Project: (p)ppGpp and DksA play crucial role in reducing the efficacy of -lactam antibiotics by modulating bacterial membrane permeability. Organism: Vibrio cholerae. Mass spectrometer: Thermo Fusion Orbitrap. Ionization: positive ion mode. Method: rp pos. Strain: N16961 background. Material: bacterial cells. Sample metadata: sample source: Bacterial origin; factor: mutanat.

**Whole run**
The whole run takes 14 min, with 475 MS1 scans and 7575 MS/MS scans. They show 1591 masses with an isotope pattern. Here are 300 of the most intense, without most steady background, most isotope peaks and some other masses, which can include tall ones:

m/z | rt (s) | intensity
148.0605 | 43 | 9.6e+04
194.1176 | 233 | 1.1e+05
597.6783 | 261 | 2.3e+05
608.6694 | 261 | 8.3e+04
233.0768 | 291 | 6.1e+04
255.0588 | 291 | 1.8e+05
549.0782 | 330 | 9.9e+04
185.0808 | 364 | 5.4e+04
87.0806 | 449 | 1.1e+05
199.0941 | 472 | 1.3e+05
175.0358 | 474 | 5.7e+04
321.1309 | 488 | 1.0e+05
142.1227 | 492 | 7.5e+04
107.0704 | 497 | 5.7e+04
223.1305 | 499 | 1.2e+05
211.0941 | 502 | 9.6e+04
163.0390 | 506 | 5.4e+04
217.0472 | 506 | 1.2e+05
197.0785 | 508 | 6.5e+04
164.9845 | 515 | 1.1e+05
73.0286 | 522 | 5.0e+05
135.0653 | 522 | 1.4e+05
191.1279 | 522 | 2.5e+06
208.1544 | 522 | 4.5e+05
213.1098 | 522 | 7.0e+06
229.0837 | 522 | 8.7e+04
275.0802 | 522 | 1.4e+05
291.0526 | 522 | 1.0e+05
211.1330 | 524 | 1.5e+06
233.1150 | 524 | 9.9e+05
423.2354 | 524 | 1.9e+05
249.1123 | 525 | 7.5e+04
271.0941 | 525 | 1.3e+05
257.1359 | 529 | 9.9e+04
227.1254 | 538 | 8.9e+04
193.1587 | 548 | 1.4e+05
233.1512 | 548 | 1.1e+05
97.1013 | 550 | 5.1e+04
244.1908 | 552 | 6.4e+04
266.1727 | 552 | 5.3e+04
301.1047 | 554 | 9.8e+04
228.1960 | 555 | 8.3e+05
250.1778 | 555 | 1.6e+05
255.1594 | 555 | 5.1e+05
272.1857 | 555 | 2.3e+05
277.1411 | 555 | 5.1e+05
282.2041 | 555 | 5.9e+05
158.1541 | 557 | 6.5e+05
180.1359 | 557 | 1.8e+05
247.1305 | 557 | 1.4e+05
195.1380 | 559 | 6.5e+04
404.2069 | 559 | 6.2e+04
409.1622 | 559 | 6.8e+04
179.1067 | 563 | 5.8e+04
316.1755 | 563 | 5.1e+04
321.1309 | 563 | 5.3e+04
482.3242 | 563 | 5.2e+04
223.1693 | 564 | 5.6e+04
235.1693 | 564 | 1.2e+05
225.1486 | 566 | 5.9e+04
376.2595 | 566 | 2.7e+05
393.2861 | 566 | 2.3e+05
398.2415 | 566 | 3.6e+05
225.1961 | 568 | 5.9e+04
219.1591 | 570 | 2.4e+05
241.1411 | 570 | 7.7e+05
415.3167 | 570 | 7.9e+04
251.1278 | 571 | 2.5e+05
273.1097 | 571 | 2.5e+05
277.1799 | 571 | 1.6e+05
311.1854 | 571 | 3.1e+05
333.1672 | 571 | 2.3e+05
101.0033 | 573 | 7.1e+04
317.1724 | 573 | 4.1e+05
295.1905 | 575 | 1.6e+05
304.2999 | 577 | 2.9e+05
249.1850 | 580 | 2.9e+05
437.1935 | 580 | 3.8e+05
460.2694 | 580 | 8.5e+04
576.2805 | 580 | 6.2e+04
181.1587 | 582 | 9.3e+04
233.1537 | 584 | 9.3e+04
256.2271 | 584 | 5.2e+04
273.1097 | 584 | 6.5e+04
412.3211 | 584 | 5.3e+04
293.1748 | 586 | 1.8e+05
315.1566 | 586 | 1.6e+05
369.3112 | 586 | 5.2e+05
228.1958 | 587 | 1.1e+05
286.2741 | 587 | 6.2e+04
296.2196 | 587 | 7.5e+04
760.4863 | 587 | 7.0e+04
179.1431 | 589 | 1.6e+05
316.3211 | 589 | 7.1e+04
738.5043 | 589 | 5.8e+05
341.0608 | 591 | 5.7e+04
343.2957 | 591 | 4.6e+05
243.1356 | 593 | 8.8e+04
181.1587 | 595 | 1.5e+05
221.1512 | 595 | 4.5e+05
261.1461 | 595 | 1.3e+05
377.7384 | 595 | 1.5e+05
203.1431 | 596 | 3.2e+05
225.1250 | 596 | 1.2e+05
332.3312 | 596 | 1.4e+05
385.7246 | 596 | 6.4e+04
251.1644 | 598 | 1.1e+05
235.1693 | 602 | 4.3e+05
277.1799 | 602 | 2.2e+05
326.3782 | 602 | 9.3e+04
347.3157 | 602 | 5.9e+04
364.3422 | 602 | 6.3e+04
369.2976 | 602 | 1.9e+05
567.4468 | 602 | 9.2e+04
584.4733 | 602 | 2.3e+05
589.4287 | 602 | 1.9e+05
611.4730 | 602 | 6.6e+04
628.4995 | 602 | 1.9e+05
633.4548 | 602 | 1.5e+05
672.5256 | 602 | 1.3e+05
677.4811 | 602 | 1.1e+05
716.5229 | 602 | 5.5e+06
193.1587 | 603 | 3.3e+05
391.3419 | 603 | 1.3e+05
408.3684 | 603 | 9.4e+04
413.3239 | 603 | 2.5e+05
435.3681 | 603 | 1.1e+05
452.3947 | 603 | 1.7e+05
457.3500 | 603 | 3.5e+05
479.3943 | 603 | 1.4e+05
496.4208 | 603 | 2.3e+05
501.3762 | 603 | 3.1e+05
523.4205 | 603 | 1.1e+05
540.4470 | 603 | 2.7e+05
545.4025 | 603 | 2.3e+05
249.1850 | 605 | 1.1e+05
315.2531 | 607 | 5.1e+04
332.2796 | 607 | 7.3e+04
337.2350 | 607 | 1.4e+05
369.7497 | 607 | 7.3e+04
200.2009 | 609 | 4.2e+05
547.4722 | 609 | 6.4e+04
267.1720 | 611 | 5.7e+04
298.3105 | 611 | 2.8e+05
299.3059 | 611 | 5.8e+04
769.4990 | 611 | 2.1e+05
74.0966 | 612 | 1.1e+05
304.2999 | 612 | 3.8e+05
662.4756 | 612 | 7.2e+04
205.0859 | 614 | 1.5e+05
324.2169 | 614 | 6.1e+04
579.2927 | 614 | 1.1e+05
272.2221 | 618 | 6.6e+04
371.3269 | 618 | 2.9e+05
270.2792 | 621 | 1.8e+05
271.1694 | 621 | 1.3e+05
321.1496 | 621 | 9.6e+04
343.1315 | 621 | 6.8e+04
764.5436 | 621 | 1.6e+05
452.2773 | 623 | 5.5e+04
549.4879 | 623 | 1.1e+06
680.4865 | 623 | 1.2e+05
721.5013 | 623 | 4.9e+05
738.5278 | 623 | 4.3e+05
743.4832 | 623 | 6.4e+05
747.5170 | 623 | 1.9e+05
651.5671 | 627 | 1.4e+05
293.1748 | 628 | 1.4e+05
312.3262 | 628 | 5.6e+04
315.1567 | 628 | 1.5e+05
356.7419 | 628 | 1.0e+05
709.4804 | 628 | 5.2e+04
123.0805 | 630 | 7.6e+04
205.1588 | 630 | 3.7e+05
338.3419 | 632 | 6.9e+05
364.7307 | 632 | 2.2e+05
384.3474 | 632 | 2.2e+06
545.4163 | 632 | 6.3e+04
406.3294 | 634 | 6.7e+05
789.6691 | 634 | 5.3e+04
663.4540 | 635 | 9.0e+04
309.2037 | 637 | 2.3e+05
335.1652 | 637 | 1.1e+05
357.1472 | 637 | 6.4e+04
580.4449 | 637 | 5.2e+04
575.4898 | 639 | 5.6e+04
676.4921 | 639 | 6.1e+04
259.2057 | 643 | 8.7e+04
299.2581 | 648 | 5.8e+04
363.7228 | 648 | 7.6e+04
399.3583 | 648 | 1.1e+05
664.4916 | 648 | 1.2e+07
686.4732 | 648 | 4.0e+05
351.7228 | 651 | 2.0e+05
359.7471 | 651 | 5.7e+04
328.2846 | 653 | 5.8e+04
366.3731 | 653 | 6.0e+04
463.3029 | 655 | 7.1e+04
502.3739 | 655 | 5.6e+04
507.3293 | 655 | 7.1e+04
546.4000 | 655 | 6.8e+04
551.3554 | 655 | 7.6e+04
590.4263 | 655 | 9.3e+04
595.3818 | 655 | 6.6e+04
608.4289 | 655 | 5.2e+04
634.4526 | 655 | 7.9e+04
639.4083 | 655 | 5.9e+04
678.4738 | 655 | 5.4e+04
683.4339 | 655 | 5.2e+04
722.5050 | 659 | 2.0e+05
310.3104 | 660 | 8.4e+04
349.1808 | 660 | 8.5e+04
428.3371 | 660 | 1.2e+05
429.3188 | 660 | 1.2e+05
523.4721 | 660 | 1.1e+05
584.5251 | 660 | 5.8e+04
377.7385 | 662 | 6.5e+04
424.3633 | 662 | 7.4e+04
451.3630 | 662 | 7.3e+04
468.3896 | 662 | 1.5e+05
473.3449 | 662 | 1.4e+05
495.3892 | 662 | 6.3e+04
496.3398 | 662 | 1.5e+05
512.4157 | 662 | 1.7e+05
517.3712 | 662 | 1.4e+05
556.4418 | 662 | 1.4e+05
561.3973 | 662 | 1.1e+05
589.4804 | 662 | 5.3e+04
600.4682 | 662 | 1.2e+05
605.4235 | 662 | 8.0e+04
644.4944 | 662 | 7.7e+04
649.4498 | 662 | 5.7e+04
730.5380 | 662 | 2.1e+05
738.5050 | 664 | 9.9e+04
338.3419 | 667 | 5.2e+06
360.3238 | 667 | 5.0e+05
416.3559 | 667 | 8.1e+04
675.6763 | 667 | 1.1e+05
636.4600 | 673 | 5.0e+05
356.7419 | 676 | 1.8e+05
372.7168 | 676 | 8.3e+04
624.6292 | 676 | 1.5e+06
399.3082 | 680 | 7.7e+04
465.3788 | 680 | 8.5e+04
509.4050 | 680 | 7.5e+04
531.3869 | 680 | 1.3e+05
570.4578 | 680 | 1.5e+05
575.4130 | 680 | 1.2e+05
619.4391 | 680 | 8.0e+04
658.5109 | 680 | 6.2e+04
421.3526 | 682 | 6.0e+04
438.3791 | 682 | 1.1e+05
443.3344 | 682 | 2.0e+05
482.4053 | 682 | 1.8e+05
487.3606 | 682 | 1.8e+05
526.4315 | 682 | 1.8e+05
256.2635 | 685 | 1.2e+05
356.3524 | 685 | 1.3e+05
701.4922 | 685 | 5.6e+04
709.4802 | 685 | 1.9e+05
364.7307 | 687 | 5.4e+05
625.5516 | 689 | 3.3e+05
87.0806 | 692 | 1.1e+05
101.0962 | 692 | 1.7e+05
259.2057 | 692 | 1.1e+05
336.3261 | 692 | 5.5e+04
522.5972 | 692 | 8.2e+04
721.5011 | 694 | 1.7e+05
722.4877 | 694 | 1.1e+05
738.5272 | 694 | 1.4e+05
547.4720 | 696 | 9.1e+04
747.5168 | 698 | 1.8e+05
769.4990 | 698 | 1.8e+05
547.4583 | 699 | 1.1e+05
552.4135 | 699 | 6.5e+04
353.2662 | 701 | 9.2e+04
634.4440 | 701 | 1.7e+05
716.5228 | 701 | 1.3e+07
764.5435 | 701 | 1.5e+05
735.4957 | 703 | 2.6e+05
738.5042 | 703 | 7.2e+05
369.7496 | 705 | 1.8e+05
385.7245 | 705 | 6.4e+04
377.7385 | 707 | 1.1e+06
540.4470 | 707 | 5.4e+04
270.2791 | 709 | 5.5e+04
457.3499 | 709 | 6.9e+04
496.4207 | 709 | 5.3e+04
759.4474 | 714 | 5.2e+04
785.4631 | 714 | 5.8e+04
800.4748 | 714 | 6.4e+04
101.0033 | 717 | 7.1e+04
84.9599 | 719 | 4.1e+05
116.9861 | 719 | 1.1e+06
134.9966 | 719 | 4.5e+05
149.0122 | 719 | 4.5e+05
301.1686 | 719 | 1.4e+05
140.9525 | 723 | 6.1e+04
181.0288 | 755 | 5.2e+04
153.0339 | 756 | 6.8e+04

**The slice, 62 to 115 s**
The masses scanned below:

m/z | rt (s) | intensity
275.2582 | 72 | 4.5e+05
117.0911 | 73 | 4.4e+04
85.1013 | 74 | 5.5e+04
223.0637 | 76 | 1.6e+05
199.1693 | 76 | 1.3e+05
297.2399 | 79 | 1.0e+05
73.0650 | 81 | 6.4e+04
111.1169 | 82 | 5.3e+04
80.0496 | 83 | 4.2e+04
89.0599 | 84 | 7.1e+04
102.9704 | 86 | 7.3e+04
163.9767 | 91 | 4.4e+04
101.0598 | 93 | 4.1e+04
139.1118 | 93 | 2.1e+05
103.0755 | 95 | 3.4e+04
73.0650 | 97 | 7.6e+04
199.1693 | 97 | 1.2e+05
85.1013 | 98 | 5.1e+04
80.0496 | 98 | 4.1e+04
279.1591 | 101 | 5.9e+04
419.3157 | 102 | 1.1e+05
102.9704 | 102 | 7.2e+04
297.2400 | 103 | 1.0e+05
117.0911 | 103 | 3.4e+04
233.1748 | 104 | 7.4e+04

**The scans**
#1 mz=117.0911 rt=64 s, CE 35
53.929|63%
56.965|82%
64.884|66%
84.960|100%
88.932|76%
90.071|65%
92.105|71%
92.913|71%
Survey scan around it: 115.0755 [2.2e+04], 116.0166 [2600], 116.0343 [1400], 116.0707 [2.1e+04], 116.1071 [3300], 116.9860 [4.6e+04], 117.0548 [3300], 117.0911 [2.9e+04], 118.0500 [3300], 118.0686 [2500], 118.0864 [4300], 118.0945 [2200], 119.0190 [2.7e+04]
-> Ion C6H13O2+, likely [M+H]+ of C6H12O2; structure open. Some main peaks are unassigned, so the spectrum may be mixed. The spectrum may be mixed.

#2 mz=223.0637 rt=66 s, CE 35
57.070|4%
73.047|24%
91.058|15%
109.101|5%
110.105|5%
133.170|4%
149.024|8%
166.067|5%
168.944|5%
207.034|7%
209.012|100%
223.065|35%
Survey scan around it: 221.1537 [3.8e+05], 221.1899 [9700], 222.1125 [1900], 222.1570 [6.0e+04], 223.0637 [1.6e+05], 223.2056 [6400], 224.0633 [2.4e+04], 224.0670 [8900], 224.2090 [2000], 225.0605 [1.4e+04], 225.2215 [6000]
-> Reads as metal adduct ion.

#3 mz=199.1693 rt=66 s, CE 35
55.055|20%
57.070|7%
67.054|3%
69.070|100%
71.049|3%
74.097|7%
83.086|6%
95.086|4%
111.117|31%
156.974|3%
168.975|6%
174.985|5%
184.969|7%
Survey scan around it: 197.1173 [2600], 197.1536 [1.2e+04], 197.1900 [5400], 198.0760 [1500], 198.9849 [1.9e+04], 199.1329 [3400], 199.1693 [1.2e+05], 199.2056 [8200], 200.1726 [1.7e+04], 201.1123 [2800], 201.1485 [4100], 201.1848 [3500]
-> Ion C12H23O2+, likely [M+H]+ of C12H22O2; structure open.
Annotated peaks:
  111.117 C8H15+ loss of C4H8O2
  95.086 C7H11+
  83.086 C6H11+
  69.070 C5H9+
  57.070 C4H9+
  55.055 C4H7+

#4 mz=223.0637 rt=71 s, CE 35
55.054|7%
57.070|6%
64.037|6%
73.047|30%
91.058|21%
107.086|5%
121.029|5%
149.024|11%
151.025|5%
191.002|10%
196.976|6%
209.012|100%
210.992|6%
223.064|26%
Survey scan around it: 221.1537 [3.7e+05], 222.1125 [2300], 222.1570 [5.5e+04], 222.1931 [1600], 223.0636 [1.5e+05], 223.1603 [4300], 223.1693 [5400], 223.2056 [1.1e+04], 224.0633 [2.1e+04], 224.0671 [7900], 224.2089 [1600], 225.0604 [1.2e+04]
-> Reads as metal adduct ion.

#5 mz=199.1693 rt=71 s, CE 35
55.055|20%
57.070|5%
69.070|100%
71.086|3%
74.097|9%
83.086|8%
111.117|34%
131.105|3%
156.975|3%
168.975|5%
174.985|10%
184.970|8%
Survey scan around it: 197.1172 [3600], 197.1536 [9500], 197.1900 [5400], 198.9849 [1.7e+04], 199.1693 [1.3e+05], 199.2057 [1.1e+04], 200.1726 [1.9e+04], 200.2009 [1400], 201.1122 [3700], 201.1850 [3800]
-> Ion C12H23O2+, likely [M+H]+ of C12H22O2; structure open.
Annotated peaks:
  111.117 C8H15+ loss of C4H8O2
  83.086 C6H11+
  69.070 C5H9+
  57.070 C4H9+
  55.055 C4H7+

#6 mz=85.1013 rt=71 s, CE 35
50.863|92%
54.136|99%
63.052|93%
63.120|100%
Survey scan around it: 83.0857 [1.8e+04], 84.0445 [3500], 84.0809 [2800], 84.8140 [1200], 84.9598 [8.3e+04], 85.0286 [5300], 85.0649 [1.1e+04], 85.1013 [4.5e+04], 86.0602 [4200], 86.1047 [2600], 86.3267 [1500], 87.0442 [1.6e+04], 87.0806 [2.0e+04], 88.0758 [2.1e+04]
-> Tentative composition C6H13+. This scan alone may not settle the call. Some main peaks are unassigned, so the spectrum may be mixed. The spectrum may be mixed.

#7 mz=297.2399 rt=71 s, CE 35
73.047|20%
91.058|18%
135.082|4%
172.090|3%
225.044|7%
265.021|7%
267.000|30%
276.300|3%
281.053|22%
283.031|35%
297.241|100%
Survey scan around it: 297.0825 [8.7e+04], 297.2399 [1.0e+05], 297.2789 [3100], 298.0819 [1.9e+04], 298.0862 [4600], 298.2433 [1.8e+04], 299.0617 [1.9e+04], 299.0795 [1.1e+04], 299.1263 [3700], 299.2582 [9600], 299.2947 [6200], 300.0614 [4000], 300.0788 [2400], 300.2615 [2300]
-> Ion formula C16H34NaO3+; adduct and structure open. Another ion of the same compound would help confirm this. Some main peaks are unassigned, so the spectrum may be mixed.

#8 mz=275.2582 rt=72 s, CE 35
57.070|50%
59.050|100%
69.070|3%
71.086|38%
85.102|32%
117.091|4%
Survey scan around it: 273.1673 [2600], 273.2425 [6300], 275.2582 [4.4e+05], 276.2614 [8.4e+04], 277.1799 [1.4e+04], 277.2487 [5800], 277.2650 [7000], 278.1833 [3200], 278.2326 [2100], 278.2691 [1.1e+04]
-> Ion C16H35O3+, likely [M+H]+ of C16H34O3; structure open.
Ranked candidates for C16H34O3 [M+H]+:
  1-(1-decoxypropan-2-yloxy)propan-2-ol, CCCCCCCCCCOCC(C)OCC(C)O: 11%
  CC(C)CCCC(C)CCOCC(C)OCC(C)O (in silico): 8%
  something else: 81%
Annotated peaks:
  117.091 C6H13O2+
  85.102 C6H13+
  71.086 C5H11+
  59.050 C3H7O+
  57.070 C4H9+

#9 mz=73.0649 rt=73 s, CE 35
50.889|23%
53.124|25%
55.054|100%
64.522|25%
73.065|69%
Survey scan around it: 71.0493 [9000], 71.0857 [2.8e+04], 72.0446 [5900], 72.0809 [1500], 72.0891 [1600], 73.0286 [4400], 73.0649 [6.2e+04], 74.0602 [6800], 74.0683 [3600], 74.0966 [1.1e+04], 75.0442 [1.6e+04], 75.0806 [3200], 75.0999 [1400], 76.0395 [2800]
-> Ion C4H9O+, likely [M+H]+ of C4H8O; structure open. This scan alone may not settle the call.
Ranked candidates for C4H8O [M+H]+:
  Butanone, CCC(C)=O: 28%
  2-methylpropanal, CC(C)C=O: 12%
  Tetrahydrofuran, C1CCOC1: 6%
  3-Buten-1-ol, C=CCCO: 5%
  Cyclobutanol, OC1CCC1: 3%
  something else: 46%
Annotated peaks:
  73.065 C4H9O+ precursor
  55.054 C4H7+ loss of H2O

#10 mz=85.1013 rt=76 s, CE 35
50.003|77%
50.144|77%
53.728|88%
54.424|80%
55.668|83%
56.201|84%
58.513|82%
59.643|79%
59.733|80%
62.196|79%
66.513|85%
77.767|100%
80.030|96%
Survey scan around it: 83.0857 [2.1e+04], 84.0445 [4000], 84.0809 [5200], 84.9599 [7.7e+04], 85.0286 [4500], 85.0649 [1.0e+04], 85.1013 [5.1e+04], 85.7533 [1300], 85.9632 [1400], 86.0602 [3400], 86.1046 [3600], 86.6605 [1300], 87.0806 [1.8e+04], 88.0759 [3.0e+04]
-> Tentative composition C6H13+. This scan alone may not settle the call. Some main peaks are unassigned, so the spectrum may be mixed. The spectrum may be mixed.

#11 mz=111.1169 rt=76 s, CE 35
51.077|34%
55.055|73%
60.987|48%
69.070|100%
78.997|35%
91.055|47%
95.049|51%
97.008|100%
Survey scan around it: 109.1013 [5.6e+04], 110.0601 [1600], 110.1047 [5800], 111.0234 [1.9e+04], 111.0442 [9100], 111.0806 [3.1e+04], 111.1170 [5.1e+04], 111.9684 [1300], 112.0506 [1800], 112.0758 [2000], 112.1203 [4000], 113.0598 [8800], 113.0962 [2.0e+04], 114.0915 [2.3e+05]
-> Ion formula C8H15+; adduct and structure open. Some main peaks are unassigned, so the spectrum may be mixed. The spectrum may be mixed.

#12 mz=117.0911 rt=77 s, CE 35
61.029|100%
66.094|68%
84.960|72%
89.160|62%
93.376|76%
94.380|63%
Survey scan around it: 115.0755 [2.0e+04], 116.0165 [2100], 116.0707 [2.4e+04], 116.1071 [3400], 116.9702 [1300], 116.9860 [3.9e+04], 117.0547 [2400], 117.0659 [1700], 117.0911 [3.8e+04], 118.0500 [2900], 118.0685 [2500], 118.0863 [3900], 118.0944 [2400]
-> Ion formula C6H13O2+; adduct and structure open. Some main peaks are unassigned, so the spectrum may be mixed. The spectrum may be mixed.

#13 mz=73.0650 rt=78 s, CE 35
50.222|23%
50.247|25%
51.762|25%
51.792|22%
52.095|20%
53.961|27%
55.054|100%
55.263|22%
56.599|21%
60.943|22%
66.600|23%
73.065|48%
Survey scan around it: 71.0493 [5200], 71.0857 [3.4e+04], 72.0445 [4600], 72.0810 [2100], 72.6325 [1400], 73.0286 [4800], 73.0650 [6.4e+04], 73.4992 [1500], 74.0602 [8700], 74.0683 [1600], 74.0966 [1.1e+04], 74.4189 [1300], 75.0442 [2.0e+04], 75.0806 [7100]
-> Ion formula C4H9O+; adduct and structure open. Some main peaks are unassigned, so the spectrum may be mixed.

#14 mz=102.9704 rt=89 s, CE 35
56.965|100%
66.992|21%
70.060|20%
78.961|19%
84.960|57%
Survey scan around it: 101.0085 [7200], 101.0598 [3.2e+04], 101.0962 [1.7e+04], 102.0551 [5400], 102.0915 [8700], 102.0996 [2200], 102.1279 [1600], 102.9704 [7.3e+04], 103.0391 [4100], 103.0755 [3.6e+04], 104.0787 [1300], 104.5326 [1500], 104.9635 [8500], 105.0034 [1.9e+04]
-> Reads as inorganic or metal-containing ion.

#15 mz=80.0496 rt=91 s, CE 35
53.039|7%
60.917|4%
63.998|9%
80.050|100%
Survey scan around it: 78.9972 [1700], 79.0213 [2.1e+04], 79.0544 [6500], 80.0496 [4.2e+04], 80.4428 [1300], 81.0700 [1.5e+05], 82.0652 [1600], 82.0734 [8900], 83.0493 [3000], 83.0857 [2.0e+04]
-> Tentative composition C5H6N+.

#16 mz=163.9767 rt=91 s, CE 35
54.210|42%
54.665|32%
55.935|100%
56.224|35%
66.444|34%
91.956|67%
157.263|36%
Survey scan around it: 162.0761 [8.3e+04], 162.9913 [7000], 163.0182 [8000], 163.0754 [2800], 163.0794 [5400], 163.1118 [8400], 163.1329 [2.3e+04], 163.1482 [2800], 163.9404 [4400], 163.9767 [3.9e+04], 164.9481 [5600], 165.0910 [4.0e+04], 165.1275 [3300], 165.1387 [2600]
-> Reads as inorganic or metal-containing ion. This scan alone may not settle the call.

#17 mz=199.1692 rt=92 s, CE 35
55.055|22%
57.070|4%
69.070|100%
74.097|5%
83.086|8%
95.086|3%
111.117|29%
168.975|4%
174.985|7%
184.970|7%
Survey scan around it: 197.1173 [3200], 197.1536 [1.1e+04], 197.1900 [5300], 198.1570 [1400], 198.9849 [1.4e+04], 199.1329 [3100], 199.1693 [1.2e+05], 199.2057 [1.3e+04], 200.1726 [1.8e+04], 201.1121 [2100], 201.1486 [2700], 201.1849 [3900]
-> Ion C12H23O2+, likely [M+H]+ of C12H22O2; structure open.
Annotated peaks:
  111.117 C8H15+ loss of C4H8O2
  83.086 C6H11+
  69.070 C5H9+
  55.055 C4H7+

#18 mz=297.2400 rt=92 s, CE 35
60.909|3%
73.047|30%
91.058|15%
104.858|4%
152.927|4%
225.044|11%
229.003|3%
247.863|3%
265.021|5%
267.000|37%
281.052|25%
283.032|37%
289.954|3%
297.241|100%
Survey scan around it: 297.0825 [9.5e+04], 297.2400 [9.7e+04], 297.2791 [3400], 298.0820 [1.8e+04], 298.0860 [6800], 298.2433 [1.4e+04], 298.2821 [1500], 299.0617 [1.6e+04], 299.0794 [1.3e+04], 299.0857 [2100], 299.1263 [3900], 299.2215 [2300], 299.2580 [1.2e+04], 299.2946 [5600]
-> Ion formula C16H34NaO3+; adduct and structure open. Another ion of the same compound would help confirm this. Some main peaks are unassigned, so the spectrum may be mixed. The spectrum may be mixed.

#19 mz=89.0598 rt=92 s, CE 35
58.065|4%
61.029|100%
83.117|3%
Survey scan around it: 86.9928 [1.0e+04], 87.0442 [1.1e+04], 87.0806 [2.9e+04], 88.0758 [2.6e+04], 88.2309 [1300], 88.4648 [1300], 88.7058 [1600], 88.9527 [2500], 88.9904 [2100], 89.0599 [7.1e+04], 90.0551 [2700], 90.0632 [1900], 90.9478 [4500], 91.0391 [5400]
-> Ion C4H9O2+, likely [M+H]+ of C4H8O2; structure open.
Ranked candidates for C4H8O2 [M+H]+:
  Ethyl acetate, CCOC(C)=O: 32%
  Isopropyl formate, CC(C)OC=O: 9%
  1,3-Dioxane, C1COCOC1: 3%
  something else: 56%
Annotated peaks:
  61.029 C2H5O2+ loss of C2H4

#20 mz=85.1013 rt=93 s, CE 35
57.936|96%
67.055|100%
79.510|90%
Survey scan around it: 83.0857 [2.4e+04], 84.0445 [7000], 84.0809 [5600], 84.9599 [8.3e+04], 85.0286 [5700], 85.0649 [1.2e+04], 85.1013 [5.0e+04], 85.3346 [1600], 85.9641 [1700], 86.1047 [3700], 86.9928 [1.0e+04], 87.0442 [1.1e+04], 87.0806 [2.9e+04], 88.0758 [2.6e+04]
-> Tentative composition C6H13+. This scan alone may not settle the call. Some main peaks are unassigned, so the spectrum may be mixed. The spectrum may be mixed.

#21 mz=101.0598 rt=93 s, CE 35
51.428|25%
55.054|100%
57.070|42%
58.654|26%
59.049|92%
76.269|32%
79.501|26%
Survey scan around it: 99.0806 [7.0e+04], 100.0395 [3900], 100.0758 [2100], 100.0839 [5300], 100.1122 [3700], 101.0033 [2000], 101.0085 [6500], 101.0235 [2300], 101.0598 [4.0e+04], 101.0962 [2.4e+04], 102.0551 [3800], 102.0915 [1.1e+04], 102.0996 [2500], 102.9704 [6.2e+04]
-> Ion C5H9O2+, likely [M+H]+ of C5H8O2; structure open.
Ranked candidates for C5H8O2 [M+H]+:
  Acetylacetone, CC(=O)CC(C)=O: 37%
  CCC(=O)C(C)=O: 27%
  Allyl acetate, C=CCOC(C)=O: 8%
  something else: 28%
Annotated peaks:
  59.049 C3H7O+ loss of C2H2O
  57.070 C4H9+ loss of CO2
  55.054 C4H7+ loss of CH2O2

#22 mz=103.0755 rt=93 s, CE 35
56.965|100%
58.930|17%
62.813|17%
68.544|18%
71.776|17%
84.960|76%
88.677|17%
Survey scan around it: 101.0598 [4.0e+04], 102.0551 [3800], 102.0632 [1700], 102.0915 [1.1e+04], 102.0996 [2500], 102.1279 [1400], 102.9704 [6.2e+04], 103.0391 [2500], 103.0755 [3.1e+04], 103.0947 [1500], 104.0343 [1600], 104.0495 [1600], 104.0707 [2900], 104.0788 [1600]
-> Ion formula C5H11O2+; adduct and structure open. Some main peaks are unassigned, so the spectrum may be mixed. The spectrum may be mixed.

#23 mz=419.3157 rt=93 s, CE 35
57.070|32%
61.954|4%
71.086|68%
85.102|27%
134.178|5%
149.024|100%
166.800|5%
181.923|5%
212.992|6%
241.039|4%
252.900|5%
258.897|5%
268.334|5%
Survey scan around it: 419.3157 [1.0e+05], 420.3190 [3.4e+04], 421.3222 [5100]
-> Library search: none. Candidate ion formulas, none certain: C26H43O4+ 0.80. The first would be C26H42O4 as [M+H]+. Under C26H43O4+: peaks explained: 149.024 C8H5O3+, 85.102 C6H13+, 71.086 C5H11+, 57.070 C4H9+.

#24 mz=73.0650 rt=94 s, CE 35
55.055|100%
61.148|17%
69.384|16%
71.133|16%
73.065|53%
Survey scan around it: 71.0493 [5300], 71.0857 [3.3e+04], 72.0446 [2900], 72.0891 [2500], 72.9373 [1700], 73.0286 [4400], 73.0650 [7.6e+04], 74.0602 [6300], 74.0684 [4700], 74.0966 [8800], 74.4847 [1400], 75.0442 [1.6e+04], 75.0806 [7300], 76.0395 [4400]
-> Ion C4H9O+, likely [M+H]+ of C4H8O; structure open. This scan alone may not settle the call.
Ranked candidates for C4H8O [M+H]+:
  Butanone, CCC(C)=O: 28%
  2-methylpropanal, CC(C)C=O: 12%
  Tetrahydrofuran, C1CCOC1: 6%
  3-Buten-1-ol, C=CCCO: 5%
  Cyclobutanol, OC1CCC1: 3%
  something else: 46%
Annotated peaks:
  73.065 C4H9O+ precursor
  55.055 C4H7+ loss of H2O

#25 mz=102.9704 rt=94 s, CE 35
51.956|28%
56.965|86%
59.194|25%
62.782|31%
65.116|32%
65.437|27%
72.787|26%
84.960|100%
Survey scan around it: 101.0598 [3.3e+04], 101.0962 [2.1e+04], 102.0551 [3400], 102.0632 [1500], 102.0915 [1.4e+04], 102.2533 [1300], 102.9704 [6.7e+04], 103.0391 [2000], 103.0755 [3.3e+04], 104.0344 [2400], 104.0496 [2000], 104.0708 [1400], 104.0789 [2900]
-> Reads as inorganic or metal-containing ion. This scan alone may not settle the call.

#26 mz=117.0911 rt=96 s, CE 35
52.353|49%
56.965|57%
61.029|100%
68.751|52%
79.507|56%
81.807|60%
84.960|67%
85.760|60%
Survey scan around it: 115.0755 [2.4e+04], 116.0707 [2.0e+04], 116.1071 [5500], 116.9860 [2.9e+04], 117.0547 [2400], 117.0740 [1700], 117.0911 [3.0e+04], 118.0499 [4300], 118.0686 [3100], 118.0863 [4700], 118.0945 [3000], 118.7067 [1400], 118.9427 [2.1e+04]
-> Ion C6H13O2+, likely [M+H]+ of C6H12O2; structure open. Some main peaks are unassigned, so the spectrum may be mixed. The spectrum may be mixed.

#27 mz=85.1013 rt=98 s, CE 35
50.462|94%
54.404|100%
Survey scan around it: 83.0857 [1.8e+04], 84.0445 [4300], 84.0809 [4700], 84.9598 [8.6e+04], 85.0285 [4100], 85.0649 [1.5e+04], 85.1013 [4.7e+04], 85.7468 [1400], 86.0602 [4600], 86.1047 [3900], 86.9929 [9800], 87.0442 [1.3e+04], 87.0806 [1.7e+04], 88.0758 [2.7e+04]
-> Tentative composition C6H13+. This scan alone may not settle the call. Some main peaks are unassigned, so the spectrum may be mixed. The spectrum may be mixed.

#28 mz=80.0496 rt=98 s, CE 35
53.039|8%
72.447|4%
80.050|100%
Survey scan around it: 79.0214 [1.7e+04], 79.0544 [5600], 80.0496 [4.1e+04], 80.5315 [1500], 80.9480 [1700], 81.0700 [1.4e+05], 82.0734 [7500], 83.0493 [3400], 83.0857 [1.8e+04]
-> Ion formula C5H6N+; adduct and structure open. This scan alone may not settle the call.
Annotated peaks:
  80.050 C5H6N+ precursor
  53.039 C4H5+ loss of HCN

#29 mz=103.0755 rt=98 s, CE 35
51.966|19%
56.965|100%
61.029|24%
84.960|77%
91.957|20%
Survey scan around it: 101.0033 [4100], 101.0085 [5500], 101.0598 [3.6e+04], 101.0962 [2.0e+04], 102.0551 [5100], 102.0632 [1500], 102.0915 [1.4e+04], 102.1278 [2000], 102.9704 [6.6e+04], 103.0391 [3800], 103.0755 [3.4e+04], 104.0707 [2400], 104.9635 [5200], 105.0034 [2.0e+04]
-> Ion formula C5H11O2+; adduct and structure open. This scan alone may not settle the call. Some main peaks are unassigned, so the spectrum may be mixed. The spectrum may be mixed.

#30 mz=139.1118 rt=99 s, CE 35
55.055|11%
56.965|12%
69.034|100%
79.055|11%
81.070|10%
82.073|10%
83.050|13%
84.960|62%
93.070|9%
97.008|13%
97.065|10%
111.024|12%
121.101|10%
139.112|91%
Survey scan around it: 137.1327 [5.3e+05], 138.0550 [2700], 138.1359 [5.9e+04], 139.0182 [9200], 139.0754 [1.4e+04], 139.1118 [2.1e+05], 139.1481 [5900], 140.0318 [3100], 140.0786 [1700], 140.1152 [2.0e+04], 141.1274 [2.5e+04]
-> Ion C9H15O+, likely [M+H]+ of C9H14O; structure open. Likely class: Organooxygen compounds.
Ranked candidates for C9H14O [M+H]+:
  Isophorone, CC1=CC(=O)CC(C)(C)C1: 49%
  3,4,5-trimethylcyclohex-2-en-1-one, CC1=CC(=O)CC(C)C1C: 9%
  3,5-dimethylcyclohept-2-en-1-one, CC1=CC(=O)CCC(C)C1: 5%
  5-ethyl-3-methylcyclohex-2-en-1-one, CCC1CC(=O)C=C(C)C1: 5%
  something else: 32%
Annotated peaks:
  139.112 C9H15O+ precursor
  121.101 C9H13+ loss of H2O
  97.065 C6H9O+ loss of C3H6
  93.070 C7H9+ loss of C2H6O
  83.050 C5H7O+ loss of C4H8
  81.070 C6H9+ loss of C3H6O
  79.055 C6H7+ loss of C3H8O
  69.034 C4H5O+ loss of C5H10
  55.055 C4H7+ loss of C5H8O

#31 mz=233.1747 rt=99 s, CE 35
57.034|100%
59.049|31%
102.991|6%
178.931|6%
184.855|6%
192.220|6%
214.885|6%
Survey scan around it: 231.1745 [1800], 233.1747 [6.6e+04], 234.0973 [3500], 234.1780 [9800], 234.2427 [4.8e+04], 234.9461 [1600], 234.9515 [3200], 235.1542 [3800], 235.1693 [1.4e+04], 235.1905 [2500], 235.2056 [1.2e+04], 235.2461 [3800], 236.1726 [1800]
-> Tentative composition C12H25O4+.
Ranked candidates:
  Tetrapropylene glycol, CC(O)COC(C)COC(C)COC(C)CO as [M+H-H2O]+: 6%
  CC=COC(C)COCC(C)OCC(C)O as [M+H]+ (in silico): 5%
  something else: 89%
Annotated peaks:
  59.049 C3H7O+
  57.034 C3H5O+

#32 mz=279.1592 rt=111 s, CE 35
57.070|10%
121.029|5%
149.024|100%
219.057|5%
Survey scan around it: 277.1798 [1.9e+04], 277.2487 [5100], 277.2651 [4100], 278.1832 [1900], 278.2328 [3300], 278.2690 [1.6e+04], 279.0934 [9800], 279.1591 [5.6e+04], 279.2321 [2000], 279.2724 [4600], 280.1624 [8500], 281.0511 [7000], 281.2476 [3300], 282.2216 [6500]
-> [M+H]+ of C16H22O4; probably Dibutyl phthalate, CCCCOC(=O)c1ccccc1C(=O)OCCCC or a near isomer. Likely class: Benzene and substituted derivatives.
Annotated peaks:
  149.024 C8H5O3+
  121.029 C7H5O2+
  57.070 C4H9+

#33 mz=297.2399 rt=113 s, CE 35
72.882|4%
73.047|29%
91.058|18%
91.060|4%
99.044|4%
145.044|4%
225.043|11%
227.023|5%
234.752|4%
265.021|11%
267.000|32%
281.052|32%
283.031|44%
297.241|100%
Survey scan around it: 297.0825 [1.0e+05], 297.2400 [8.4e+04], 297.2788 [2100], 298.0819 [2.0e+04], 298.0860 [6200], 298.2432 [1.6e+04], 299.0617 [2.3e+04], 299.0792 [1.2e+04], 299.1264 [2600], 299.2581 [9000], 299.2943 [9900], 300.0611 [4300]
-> Ion formula C16H34NaO3+; adduct and structure open. Another ion of the same compound would help confirm this. Some main peaks are unassigned, so the spectrum may be mixed. The spectrum may be mixed.

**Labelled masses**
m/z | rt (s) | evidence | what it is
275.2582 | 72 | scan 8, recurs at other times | probably C16H34O3 [M+H]+ (perhaps background, or a peak's tail)
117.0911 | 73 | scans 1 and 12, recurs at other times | probably C6H12O2 [M+H]+ (the spectrum may be mixed) (perhaps background, or a peak's tail)
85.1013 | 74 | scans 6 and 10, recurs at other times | tentatively C6H13+ (the spectrum may be mixed) (perhaps background, or a peak's tail)
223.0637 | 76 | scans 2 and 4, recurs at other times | probably a metal adduct ion (perhaps background, or a peak's tail)
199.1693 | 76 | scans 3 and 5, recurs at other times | probably C12H22O2 [M+H]+ (perhaps background, or a peak's tail)
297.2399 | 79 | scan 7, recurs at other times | probably C16H34NaO3+ (the spectrum may be mixed) (perhaps background, or a peak's tail)
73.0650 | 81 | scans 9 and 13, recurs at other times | probably C4H8O [M+H]+ (perhaps background, or a peak's tail)
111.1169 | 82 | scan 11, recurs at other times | probably C8H15+ (the spectrum may be mixed) (perhaps background, or a peak's tail)
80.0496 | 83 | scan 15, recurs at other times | tentatively C5H6N+ (perhaps background, or a peak's tail)
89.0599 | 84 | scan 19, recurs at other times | probably C4H8O2 [M+H]+ (perhaps background, or a peak's tail)
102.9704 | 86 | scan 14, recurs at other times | probably an inorganic or metal-containing ion (perhaps background, or a peak's tail)
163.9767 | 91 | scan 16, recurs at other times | probably an inorganic or metal-containing ion (perhaps background, or a peak's tail)
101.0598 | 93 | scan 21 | probably C5H8O2 [M+H]+
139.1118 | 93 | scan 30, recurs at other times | probably C9H14O [M+H]+ (perhaps background, or a peak's tail)
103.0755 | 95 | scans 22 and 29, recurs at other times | probably C5H11O2+ (the spectrum may be mixed) (perhaps background, or a peak's tail)
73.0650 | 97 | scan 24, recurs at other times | probably C4H8O [M+H]+ (perhaps background, or a peak's tail)
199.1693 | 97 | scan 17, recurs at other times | probably C12H22O2 [M+H]+ (perhaps background, or a peak's tail)
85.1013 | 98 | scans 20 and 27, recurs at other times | tentatively C6H13+ (the spectrum may be mixed) (perhaps background, or a peak's tail)
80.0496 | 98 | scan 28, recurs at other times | probably C5H6N+ (perhaps background, or a peak's tail)
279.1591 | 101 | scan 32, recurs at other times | likely Dibutyl phthalate or an isomer, C16H22O4 [M+H]+, usually a lab contaminant (perhaps background, or a peak's tail)
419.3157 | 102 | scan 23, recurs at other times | unknown (perhaps background, or a peak's tail)
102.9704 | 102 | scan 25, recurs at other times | probably an inorganic or metal-containing ion (perhaps background, or a peak's tail)
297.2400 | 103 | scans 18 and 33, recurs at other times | probably C16H34NaO3+ (the spectrum may be mixed) (perhaps background, or a peak's tail)
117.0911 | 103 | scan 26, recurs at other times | probably C6H12O2 [M+H]+ (the spectrum may be mixed) (perhaps background, or a peak's tail)
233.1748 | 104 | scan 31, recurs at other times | tentatively C12H25O4+ (perhaps background, or a peak's tail)